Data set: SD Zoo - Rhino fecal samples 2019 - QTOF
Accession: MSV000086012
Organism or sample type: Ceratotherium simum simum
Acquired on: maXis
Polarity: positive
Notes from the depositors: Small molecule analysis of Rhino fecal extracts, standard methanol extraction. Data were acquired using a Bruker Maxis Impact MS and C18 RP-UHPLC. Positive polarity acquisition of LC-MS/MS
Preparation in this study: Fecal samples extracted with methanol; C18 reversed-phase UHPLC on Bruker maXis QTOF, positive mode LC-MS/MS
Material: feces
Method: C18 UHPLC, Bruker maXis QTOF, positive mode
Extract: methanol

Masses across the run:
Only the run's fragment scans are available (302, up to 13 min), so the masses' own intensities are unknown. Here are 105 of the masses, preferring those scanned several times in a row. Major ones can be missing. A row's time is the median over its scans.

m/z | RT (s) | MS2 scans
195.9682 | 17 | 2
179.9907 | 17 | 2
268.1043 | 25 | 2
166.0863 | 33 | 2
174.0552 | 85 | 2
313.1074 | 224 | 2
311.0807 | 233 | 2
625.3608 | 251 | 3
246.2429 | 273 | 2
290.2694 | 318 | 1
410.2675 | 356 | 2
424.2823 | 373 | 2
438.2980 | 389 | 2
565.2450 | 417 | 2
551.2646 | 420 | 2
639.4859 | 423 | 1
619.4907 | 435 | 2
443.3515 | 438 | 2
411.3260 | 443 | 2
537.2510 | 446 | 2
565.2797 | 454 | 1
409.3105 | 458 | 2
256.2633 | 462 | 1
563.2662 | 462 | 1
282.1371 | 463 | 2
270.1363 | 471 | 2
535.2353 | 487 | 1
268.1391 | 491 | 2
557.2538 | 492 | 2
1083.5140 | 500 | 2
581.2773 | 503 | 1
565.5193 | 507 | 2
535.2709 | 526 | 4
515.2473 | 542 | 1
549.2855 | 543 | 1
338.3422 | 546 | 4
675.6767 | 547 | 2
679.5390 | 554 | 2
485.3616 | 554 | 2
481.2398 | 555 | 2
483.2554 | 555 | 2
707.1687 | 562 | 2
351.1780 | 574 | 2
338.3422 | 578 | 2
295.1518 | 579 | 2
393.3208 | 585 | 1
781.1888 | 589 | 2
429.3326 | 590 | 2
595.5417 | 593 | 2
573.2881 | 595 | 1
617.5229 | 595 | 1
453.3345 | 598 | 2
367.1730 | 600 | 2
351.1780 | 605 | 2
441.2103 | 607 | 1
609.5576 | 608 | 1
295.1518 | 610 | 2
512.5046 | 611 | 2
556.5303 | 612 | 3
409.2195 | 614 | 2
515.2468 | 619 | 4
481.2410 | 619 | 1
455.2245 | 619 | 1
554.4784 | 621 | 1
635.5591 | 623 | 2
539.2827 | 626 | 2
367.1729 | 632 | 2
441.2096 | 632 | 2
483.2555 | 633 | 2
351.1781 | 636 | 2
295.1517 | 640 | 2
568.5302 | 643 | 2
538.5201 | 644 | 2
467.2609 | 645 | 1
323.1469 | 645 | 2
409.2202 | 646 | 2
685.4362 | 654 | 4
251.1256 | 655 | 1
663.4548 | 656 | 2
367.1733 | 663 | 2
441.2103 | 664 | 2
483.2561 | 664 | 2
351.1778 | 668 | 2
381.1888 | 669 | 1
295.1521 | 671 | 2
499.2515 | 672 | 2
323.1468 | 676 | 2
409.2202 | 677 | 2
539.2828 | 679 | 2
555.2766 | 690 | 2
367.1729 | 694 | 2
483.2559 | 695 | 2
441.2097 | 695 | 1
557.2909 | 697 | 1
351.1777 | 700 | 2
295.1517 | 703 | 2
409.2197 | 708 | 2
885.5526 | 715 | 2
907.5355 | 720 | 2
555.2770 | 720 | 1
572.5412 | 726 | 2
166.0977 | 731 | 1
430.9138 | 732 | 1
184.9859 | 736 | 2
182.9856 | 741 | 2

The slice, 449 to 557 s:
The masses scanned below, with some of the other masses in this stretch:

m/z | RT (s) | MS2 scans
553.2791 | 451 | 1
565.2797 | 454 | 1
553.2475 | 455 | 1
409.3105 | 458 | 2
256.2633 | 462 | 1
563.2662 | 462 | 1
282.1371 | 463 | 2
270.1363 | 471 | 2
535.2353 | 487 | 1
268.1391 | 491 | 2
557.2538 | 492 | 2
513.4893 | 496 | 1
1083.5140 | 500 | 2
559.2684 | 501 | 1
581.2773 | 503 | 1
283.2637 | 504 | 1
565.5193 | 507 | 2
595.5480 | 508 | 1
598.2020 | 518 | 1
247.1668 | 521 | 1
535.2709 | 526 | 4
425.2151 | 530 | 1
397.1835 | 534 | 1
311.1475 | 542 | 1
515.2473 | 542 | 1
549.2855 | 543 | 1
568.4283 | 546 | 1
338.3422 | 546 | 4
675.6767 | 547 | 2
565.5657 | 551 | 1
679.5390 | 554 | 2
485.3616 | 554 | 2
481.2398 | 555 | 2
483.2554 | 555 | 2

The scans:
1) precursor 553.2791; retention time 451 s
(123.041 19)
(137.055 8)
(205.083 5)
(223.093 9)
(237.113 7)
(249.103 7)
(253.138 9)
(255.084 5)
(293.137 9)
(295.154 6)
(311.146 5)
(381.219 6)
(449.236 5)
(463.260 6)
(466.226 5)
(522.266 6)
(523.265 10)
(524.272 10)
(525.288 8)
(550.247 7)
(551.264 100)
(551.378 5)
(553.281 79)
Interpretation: Best ion formula, uncertain: C30H42NaO8+. A better scan would help confirm this.

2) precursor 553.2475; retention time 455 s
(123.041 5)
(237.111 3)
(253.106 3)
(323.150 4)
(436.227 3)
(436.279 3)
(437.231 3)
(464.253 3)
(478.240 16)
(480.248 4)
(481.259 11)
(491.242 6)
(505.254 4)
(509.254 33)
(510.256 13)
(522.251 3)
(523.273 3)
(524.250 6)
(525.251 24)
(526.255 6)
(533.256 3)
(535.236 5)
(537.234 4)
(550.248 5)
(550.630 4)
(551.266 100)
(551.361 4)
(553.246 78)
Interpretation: Best ion formula, uncertain: C32H33N4O5+. A better scan would help confirm this.

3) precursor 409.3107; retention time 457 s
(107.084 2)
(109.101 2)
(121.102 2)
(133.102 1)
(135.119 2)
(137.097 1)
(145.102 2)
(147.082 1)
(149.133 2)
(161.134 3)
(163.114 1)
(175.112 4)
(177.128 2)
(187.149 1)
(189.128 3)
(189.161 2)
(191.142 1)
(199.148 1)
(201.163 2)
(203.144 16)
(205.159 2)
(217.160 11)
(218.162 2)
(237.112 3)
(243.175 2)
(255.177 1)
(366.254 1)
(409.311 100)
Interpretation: C28H41O2+; most likely C28H40O2 as [M+H]+. No structure assigned. Estimated probability 0.95.
Possible structures for C28H40O2 [M+H]+ (probability):
CC1CC(=O)CC2(C)C1CCC1(C)C2CC=C2C3=C(CCC(C)(C)C3=O)CCC21C (25%)
CC1(C)CC(=O)C2=C(C1)C1=CCC3C(C)(CCC4C(C)(C)C(=O)CCC43C)C1CC2 (13%)
something else (62%)
Assigned peaks:
m/z 409.311 C28H41O2+ (precursor)
m/z 255.177 C18H23O+ (C10H18O lost)
m/z 243.175 C17H23O+ (C11H18O lost)
m/z 217.160 C15H21O+ (C13H20O lost)
m/z 205.159 C14H21O+
m/z 203.144 C14H19O+
m/z 201.163 C15H21+
m/z 199.148 C15H19+
m/z 191.142 C13H19O+
m/z 189.128 C13H17O+
m/z 187.149 C14H19+
m/z 177.128 C12H17O+
m/z 175.112 C12H15O+
m/z 161.134 C12H17+
m/z 149.133 C11H17+
m/z 145.102 C11H13+
m/z 137.097 C9H13O+
m/z 133.102 C10H13+
m/z 121.102 C9H13+
m/z 109.101 C8H13+

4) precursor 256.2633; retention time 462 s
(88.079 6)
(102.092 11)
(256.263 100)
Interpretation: C16H34NO+; most likely C16H33NO as [M+H]+. No structure assigned. A better scan would help confirm this. Estimated probability 0.84.
Possible structures for C16H33NO [M+H]+ (probability):
Palmitamide, CCCCCCCCCCCCCCCC(N)=O (32%)
something else (68%)
Assigned peaks:
m/z 256.263 C16H34NO+ (precursor)
m/z 102.092 C5H12NO+ (C11H22 lost)

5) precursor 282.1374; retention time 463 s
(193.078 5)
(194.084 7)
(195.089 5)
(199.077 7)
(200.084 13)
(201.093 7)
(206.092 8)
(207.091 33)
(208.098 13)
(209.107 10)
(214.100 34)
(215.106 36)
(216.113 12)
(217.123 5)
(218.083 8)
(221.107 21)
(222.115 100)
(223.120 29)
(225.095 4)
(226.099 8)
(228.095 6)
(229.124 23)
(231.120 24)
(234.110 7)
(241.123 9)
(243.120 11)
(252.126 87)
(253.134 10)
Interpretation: Mass differences fit CH2O to 252.126, C2H4O2 to 222.115.

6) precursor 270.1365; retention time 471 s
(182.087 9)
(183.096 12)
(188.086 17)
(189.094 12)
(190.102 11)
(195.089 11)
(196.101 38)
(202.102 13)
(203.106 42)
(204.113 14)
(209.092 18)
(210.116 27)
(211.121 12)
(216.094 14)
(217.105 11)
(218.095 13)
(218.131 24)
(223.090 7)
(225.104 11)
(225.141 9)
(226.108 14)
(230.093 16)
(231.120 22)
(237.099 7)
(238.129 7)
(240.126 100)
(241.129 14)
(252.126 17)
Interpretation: Candidate ion formulas, none certain: C13H21ClN3O+ 0.43. Mass differences fit H2O to 252.126, CH2O to 240.126, C2H4O2 to 210.116.

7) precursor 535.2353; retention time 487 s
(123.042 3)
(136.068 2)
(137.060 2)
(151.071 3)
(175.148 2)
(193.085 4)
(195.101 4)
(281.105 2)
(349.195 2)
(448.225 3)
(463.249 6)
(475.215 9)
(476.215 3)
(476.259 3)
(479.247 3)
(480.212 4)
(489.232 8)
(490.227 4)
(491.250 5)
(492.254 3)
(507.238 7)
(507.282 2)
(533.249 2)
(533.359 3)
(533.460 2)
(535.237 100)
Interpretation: Mass differences fit CO to 507.238, CH2O2 to 489.232, C2H4O2 to 475.215.

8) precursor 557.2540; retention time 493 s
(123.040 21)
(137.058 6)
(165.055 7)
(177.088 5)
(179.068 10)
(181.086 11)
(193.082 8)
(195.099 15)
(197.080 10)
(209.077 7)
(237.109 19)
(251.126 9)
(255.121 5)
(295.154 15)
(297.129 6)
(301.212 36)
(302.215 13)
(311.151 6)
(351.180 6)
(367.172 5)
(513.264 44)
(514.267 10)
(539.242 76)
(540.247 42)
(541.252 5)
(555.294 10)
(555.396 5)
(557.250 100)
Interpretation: Candidate ion formulas, none certain: C26H41N2O9S+ 0.21; C32H38NaO7+ 0.10. Mass differences fit H2O to 539.242, CO2 to 513.264.

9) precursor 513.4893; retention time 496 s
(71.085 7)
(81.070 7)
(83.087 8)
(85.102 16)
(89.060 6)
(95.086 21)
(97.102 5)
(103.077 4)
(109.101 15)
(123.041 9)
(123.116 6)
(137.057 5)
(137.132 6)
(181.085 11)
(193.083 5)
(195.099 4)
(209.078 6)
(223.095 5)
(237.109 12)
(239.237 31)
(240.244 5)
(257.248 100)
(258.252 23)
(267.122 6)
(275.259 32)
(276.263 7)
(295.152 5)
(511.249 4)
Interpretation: Best ion formula, uncertain: C32H65O4+. Estimated probability 0.82.
Assigned peaks:
m/z 275.259 C16H35O3+
m/z 257.248 C16H33O2+
m/z 239.237 C16H31O+
m/z 137.132 C10H17+
m/z 123.116 C9H15+
m/z 109.101 C8H13+
m/z 103.077 C5H11O2+
m/z 97.102 C7H13+
m/z 95.086 C7H11+
m/z 85.102 C6H13+
m/z 83.087 C6H11+
m/z 81.070 C6H9+
m/z 71.085 C5H11+

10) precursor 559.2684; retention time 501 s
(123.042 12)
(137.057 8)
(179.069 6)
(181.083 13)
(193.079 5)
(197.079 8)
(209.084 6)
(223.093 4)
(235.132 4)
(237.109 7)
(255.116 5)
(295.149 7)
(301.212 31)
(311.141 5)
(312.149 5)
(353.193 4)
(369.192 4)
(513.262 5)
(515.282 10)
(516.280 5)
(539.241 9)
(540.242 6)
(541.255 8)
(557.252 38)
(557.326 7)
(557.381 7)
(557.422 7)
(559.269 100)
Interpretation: Best ion formula, uncertain: C33H36N4NaO3+. A better scan would help confirm this. Estimated probability 0.80.
Assigned peaks:
m/z 559.269 C33H36N4NaO3+ (precursor)
m/z 541.255 C33H34N4NaO2+ (H2O lost)
m/z 515.282 C32H36N4NaO+ (CO2 lost)
m/z 513.262 C32H34N4NaO+ (CH2O2 lost)

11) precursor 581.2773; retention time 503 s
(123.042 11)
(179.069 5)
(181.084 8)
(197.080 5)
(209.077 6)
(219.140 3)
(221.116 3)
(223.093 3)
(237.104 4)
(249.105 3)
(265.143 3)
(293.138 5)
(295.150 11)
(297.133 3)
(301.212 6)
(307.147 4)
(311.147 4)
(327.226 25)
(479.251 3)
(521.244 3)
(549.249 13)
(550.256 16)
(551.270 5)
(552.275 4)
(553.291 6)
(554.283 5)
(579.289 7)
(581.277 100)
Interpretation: Mass differences fit CH2O to 551.270, CH4O to 549.249.

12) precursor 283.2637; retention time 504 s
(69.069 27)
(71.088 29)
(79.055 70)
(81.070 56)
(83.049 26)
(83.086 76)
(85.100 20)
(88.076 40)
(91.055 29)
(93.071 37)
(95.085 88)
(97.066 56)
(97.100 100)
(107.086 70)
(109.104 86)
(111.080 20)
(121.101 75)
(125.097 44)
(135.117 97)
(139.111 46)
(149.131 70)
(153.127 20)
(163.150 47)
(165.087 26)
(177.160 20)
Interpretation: Probably FA 18:1, C18H34O2, as [M+H]+. Estimated probability 0.81.
Assigned peaks:
m/z 153.127 C10H17O+ (C8H18O lost)
m/z 149.131 C11H17+
m/z 139.111 C9H15O+ (C9H20O lost)
m/z 135.117 C10H15+
m/z 125.097 C8H13O+ (C10H22O lost)
m/z 121.101 C9H13+
m/z 111.080 C7H11O+ (C11H24O lost)
m/z 107.086 C8H11+
m/z 97.100 C7H13+ (C11H22O2 lost)
m/z 95.085 C7H11+ (C11H24O2 lost)
m/z 93.071 C7H9+
m/z 91.055 C7H7+
m/z 85.100 C6H13+ (C12H22O2 lost)
m/z 83.086 C6H11+
m/z 83.049 C5H7O+
m/z 81.070 C6H9+
m/z 79.055 C6H7+
m/z 69.069 C5H9+

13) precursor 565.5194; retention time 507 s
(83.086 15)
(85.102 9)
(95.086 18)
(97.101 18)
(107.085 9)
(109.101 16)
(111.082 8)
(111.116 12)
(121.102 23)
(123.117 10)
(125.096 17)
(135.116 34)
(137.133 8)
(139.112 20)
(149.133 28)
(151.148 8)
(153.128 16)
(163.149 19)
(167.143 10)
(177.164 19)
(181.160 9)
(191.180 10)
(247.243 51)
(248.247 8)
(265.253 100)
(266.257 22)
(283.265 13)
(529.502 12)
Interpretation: Appears at about the same time as scan 12, and the two masses fit one molecule, C18H34O2, as [M+H]+ there and [2M+H]+ here. So this ion is probably C36H69O4+.
Assigned peaks:
m/z 529.502 C36H65O2+ (2 H2O lost)
m/z 283.265 C18H35O2+
m/z 265.253 C18H33O+
m/z 247.243 C18H31+
m/z 191.180 C14H23+
m/z 181.160 C12H21O+
m/z 177.164 C13H21+
m/z 167.143 C11H19O+
m/z 163.149 C12H19+
m/z 153.128 C10H17O+
m/z 151.148 C11H19+
m/z 149.133 C11H17+
m/z 139.112 C9H15O+
m/z 137.133 C10H17+
m/z 135.116 C10H15+
m/z 125.096 C8H13O+
m/z 123.117 C9H15+
m/z 121.102 C9H13+
m/z 111.116 C8H15+
m/z 111.082 C7H11O+
m/z 109.101 C8H13+
m/z 107.085 C8H11+
m/z 97.101 C7H13+
m/z 95.086 C7H11+
m/z 85.102 C6H13+
m/z 83.086 C6H11+

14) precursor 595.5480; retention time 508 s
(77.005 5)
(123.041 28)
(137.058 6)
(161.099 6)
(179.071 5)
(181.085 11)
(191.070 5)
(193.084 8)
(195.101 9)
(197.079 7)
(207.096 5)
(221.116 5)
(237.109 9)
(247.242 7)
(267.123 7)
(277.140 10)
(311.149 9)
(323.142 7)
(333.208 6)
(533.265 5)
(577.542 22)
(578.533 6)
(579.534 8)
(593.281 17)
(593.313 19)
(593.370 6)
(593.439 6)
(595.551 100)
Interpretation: Unknown.

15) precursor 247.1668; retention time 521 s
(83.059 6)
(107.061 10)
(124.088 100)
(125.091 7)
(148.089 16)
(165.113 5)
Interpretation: Best ion formula, uncertain: C12H19N6+. Estimated probability 0.74.
Assigned peaks:
m/z 165.113 C8H13N4+ (C4H6N2 lost)
m/z 124.088 C6H10N3+ (C6H9N3 lost)
m/z 107.061 C6H7N2+ (C6H12N4 lost)

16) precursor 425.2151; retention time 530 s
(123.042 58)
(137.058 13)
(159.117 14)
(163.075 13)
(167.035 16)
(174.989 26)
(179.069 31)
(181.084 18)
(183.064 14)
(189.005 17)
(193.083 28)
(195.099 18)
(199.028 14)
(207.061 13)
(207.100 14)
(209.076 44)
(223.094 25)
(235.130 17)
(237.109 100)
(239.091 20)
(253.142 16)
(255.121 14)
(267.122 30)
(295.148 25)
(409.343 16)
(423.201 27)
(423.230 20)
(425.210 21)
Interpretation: Best ion formula, uncertain: C20H34NaO8+. The call may need more than this one scan. Estimated probability 0.61.
Assigned peaks:
m/z 255.121 C11H20NaO5+ (C9H14O3 lost)
m/z 235.130 C12H20NaO3+ (C8H14O5 lost)
m/z 223.094 C10H16NaO4+
m/z 207.100 C10H16NaO3+
m/z 207.061 C9H12NaO4+
m/z 167.035 C8H7O4+
m/z 163.075 C10H11O2+
m/z 159.117 C12H15+

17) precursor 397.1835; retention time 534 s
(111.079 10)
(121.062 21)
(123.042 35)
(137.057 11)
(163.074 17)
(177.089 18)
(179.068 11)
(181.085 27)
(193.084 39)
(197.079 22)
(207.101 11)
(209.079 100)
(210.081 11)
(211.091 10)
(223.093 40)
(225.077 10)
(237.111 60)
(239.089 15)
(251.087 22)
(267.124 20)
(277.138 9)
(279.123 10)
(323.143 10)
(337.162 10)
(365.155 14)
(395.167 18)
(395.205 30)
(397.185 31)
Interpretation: C18H30NaO8+; most likely C18H30O8 as [M+Na]+. No structure assigned. A better scan would help confirm this. Estimated probability 0.84.
Assigned peaks:
m/z 397.185 C18H30NaO8+ (precursor)
m/z 365.155 C17H26NaO7+ (CH4O lost)
m/z 337.162 C16H26NaO6+ (C2H4O2 lost)
m/z 267.124 C14H19O5+
m/z 239.089 C10H16NaO5+ (C8H14O3 lost)
m/z 225.077 C11H13O5+
m/z 223.093 C10H16NaO4+ (C8H14O4 lost)
m/z 177.089 C9H14NaO2+
m/z 163.074 C8H12NaO2+
m/z 121.062 C6H10NaO+
m/z 111.079 C5H12NaO+

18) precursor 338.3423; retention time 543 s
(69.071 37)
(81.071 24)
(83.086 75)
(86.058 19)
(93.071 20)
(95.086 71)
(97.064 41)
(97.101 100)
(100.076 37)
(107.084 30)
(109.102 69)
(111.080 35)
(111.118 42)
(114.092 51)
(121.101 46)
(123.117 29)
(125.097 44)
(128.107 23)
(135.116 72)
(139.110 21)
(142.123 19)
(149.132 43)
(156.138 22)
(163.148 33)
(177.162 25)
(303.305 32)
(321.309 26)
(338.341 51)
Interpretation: The ion is C22H44NO+. Estimated probability 1.00. Likely class: Fatty Acyls.
Assigned peaks:
m/z 338.341 C22H44NO+ (precursor)
m/z 303.305 C22H39+ (H2O + NH3 lost)
m/z 163.148 C12H19+
m/z 156.138 C9H18NO+ (C13H26 lost)
m/z 149.132 C11H17+
m/z 142.123 C8H16NO+ (C14H28 lost)
m/z 135.116 C10H15+
m/z 128.107 C7H14NO+
m/z 125.097 C8H13O+
m/z 123.117 C9H15+
m/z 121.101 C9H13+
m/z 114.092 C6H12NO+
m/z 111.118 C8H15+
m/z 111.080 C7H11O+
m/z 109.102 C8H13+
m/z 100.076 C5H10NO+
m/z 97.101 C7H13+
m/z 97.064 C6H9O+
m/z 95.086 C7H11+
m/z 83.086 C6H11+
m/z 81.071 C6H9+
m/z 69.071 C5H9+

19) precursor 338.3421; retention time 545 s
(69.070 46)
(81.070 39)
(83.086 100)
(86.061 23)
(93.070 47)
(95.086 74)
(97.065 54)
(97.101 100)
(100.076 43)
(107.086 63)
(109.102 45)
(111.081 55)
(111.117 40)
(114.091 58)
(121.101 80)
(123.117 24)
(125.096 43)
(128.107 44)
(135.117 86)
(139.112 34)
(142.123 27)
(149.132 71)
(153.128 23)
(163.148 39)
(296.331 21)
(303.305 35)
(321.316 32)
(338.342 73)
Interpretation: The ion is C22H44NO+. Estimated probability 1.00. Likely class: Fatty Acyls.
Assigned peaks:
m/z 338.342 C22H44NO+ (precursor)
m/z 321.316 C22H41O+ (NH3 lost)
m/z 303.305 C22H39+ (H2O + NH3 lost)
m/z 296.331 C20H42N+ (C2H2O lost)
m/z 163.148 C12H19+
m/z 153.128 C10H17O+ (C12H27N lost)
m/z 149.132 C11H17+
m/z 142.123 C8H16NO+ (C14H28 lost)
m/z 139.112 C9H15O+ (C13H29N lost)
m/z 135.117 C10H15+
m/z 128.107 C7H14NO+
m/z 125.096 C8H13O+
m/z 123.117 C9H15+
m/z 121.101 C9H13+
m/z 114.091 C6H12NO+
m/z 111.117 C8H15+
m/z 111.081 C7H11O+
m/z 109.102 C8H13+
m/z 107.086 C8H11+
m/z 100.076 C5H10NO+
m/z 97.101 C7H13+
m/z 97.065 C6H9O+
m/z 95.086 C7H11+
m/z 93.070 C7H9+
m/z 86.061 C4H8NO+
m/z 83.086 C6H11+
m/z 81.070 C6H9+
m/z 69.070 C5H9+

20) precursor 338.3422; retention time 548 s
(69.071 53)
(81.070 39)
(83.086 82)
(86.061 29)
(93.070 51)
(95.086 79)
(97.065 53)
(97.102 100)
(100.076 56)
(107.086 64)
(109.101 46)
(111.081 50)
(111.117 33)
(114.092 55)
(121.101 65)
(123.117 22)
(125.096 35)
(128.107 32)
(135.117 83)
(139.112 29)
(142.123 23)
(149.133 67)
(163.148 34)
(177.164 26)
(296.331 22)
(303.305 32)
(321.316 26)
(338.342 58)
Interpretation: The ion is C22H44NO+. Estimated probability 1.00. Likely class: Fatty Acyls.
Assigned peaks:
m/z 338.342 C22H44NO+ (precursor)
m/z 321.316 C22H41O+ (NH3 lost)
m/z 303.305 C22H39+ (H2O + NH3 lost)
m/z 296.331 C20H42N+ (C2H2O lost)
m/z 177.164 C13H21+
m/z 163.148 C12H19+
m/z 149.133 C11H17+
m/z 142.123 C8H16NO+ (C14H28 lost)
m/z 139.112 C9H15O+ (C13H29N lost)
m/z 135.117 C10H15+
m/z 128.107 C7H14NO+
m/z 125.096 C8H13O+
m/z 123.117 C9H15+
m/z 121.101 C9H13+
m/z 114.092 C6H12NO+
m/z 111.117 C8H15+
m/z 111.081 C7H11O+
m/z 109.101 C8H13+
m/z 107.086 C8H11+
m/z 100.076 C5H10NO+
m/z 97.102 C7H13+
m/z 97.065 C6H9O+
m/z 95.086 C7H11+
m/z 93.070 C7H9+
m/z 86.061 C4H8NO+
m/z 83.086 C6H11+
m/z 81.070 C6H9+
m/z 69.071 C5H9+

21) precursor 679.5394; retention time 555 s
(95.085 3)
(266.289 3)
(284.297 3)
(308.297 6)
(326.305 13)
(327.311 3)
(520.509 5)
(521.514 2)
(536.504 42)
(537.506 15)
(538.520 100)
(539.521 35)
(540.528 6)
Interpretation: [M+H]+ of PE-Cer 34:0;O3, C36H75N2O7P. Estimated probability 0.96.
Assigned peaks:
m/z 538.520 C34H68NO3+ (C2H8NO4P lost)
m/z 536.504 C34H66NO3+
m/z 520.509 C34H66NO2+
m/z 326.305 C20H40NO2+
m/z 308.297 C20H38NO+

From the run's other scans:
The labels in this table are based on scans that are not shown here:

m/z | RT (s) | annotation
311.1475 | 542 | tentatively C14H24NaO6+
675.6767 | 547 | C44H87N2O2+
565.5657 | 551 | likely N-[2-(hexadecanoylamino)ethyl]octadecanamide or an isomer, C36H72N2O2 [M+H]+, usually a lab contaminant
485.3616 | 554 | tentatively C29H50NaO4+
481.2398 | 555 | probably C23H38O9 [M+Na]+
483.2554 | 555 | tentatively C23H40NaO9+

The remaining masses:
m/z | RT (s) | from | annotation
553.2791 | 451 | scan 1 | tentatively C30H42NaO8+
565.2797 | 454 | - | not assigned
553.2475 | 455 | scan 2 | tentatively C32H33N4O5+
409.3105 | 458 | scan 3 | probably C28H40O2 [M+H]+
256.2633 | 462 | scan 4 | probably C16H33NO [M+H]+
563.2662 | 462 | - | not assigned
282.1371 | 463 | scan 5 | not assigned
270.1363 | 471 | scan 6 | not assigned
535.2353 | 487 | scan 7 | not assigned
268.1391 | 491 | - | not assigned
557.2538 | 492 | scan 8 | not assigned
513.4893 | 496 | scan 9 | tentatively C32H65O4+
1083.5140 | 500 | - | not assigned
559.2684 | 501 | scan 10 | tentatively C33H36N4NaO3+
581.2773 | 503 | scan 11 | not assigned
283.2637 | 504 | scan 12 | likely FA 18:1, C18H34O2 [M+H]+
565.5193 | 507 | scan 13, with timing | probably [2M+H]+ of the molecule that gives 283.2637 (likely FA 18:1)
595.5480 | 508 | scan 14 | not assigned
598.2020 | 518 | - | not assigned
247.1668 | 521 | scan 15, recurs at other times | tentatively C12H19N6+ (perhaps background, or a peak's tail)
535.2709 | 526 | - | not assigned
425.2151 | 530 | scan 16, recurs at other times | tentatively C20H34NaO8+ (perhaps background, or a peak's tail)
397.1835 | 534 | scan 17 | probably C18H30O8 [M+Na]+
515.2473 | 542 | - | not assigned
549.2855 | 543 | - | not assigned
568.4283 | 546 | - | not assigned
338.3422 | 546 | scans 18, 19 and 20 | C22H44NO+
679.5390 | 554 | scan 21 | PE-Cer 34:0;O3, C36H75N2O7P [M+H]+

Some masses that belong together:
- At 504 s, 2 masses probably come from one molecule, likely FA 18:1 (C18H34O2): 283.2637 [M+H]+ and 565.5193 [2M+H]+.